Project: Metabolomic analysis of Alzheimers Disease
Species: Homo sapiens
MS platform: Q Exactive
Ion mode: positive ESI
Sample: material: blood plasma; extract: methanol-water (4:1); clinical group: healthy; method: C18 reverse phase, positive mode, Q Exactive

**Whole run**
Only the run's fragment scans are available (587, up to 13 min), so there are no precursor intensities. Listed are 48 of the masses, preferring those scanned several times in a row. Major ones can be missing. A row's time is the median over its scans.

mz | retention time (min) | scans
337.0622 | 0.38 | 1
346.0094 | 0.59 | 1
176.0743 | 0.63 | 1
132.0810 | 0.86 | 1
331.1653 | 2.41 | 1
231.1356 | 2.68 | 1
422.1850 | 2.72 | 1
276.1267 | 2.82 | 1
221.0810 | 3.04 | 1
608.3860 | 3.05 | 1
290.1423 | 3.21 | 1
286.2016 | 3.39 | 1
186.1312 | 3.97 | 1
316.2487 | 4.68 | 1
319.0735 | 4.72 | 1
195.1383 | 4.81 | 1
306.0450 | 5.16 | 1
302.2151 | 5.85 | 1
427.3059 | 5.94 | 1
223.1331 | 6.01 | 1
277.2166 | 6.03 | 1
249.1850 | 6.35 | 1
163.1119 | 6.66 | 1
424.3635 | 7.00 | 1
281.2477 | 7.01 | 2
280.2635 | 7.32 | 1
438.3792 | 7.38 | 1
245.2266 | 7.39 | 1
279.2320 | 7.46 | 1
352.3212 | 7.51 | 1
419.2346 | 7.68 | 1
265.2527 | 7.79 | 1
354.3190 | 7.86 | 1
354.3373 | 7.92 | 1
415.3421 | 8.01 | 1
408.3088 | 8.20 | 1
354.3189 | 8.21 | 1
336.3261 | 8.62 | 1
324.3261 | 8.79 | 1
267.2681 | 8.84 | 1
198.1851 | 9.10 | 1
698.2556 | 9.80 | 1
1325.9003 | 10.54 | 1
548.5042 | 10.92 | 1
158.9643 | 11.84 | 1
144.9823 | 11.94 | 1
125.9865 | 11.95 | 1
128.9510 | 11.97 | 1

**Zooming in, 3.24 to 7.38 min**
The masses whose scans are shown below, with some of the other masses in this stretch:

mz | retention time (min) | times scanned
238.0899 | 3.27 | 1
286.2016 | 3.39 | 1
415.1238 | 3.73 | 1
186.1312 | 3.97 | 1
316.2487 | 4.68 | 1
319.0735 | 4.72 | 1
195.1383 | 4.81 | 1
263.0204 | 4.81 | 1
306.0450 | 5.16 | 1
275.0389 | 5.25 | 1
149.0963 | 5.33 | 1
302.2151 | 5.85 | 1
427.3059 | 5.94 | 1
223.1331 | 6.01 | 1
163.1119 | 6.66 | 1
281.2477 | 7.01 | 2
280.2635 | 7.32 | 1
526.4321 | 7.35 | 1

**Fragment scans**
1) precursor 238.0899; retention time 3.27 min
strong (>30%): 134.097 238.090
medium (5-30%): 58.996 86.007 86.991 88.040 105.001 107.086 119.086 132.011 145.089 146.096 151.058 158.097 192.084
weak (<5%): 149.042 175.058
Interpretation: Tentatively 2-(3,4-dimethylphenyl)-1,3-thiazolidine-4-carboxylic acid, Cc1ccc(C2NC(C(=O)O)CS2)cc1C or a related isomer (C12H15NO2S, [M+H]+). Estimated probability 0.51.
Peak assignments:
- 238.090: C12H16NO2S+ (precursor)
- 192.084: C11H14NS+ (loss of CH2O2)
- 175.058: C11H11S+ (loss of CH5NO2)
- 158.097: C11H12N+ (loss of CH4O2S)
- 151.058: C9H11S+ (loss of C3H5NO2)
- 149.042: C9H9S+ (loss of C3H7NO2)
- 146.096: C10H12N+ (loss of C2H4O2S)
- 134.097: C9H12N+
- 132.011: C4H6NO2S+
- 119.086: C9H11+
- 107.086: C8H11+
- 105.001: C3H5O2S+
- 88.040: C3H6NO2+
- 86.991: C3H3OS+
- 86.007: C3H4NS+
- 58.996: C2H3S+

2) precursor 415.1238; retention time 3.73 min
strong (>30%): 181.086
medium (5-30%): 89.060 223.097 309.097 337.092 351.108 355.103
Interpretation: Best ion formula, uncertain: C18H23O11+. Estimated probability 0.86.
Peak assignments:
- 337.092: C16H17O8+ (loss of C2H6O3)
- 309.097: C15H17O7+
- 223.097: C12H15O4+
- 181.086: C10H13O3+
- 89.060: C4H9O2+

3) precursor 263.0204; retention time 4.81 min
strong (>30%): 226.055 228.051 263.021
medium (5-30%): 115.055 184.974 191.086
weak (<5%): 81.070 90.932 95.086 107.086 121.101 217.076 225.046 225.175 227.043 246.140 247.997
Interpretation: Neutral losses: HCl to 227.043, C6H6 to 184.974. By mass alone: 115.055 C9H7+, 95.086 C7H11+. No formula scored well. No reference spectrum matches.

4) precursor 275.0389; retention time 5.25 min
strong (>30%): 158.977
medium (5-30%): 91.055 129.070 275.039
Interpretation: Best ion formula, uncertain: C16H13Cl2+. Estimated probability 0.80.
Peak assignments:
- 275.039: C16H13Cl2+ (precursor)
- 158.977: C7H5Cl2+
- 129.070: C10H9+
- 91.055: C7H7+

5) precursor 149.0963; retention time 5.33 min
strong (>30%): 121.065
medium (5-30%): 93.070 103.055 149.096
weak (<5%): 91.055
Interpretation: The ion is C10H13O+. Estimated probability 1.00.
Peak assignments:
- 149.096: C10H13O+ (precursor)
- 121.065: C8H9O+ (loss of C2H4)
- 103.055: C8H7+ (loss of C2H6O)
- 93.070: C7H9+ (loss of C3H4O)
- 91.055: C7H7+ (loss of C3H6O)

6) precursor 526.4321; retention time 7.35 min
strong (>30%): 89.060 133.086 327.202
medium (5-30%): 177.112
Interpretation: Tentatively CCCCCCCCCCCCCOCCOCCOCCOCCOCCOCCOCCO or a related isomer (C27H56O8, [M+NH4]+). Estimated probability 0.67.
Peak assignments:
- 327.202: C14H31O8+

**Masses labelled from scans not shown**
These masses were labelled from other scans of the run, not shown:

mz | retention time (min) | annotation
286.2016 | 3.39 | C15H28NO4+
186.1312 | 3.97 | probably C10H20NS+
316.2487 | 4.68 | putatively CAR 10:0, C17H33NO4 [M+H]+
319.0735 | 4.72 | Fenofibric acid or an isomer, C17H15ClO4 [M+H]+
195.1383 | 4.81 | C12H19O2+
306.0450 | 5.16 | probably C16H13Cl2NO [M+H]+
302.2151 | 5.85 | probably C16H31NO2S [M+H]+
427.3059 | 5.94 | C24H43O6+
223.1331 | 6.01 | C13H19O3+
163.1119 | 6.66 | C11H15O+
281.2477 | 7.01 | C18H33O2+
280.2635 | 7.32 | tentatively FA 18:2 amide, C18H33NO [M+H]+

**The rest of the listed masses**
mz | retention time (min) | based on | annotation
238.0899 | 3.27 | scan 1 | tentatively 2-(3,4-dimethylphenyl)-1,3-thiazolidine-4-carboxylic acid or an isomer, C12H15NO2S [M+H]+
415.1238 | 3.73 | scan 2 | tentatively C18H23O11+
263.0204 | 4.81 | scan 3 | unlabelled
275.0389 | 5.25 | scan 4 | tentatively C16H13Cl2+
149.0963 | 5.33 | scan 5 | C10H13O+
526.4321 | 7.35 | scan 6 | tentatively CCCCCCCCCCCCCOCCOCCOCCOCCOCCOCCOCCO or an isomer, C27H56O8 [M+NH4]+, usually a lab contaminant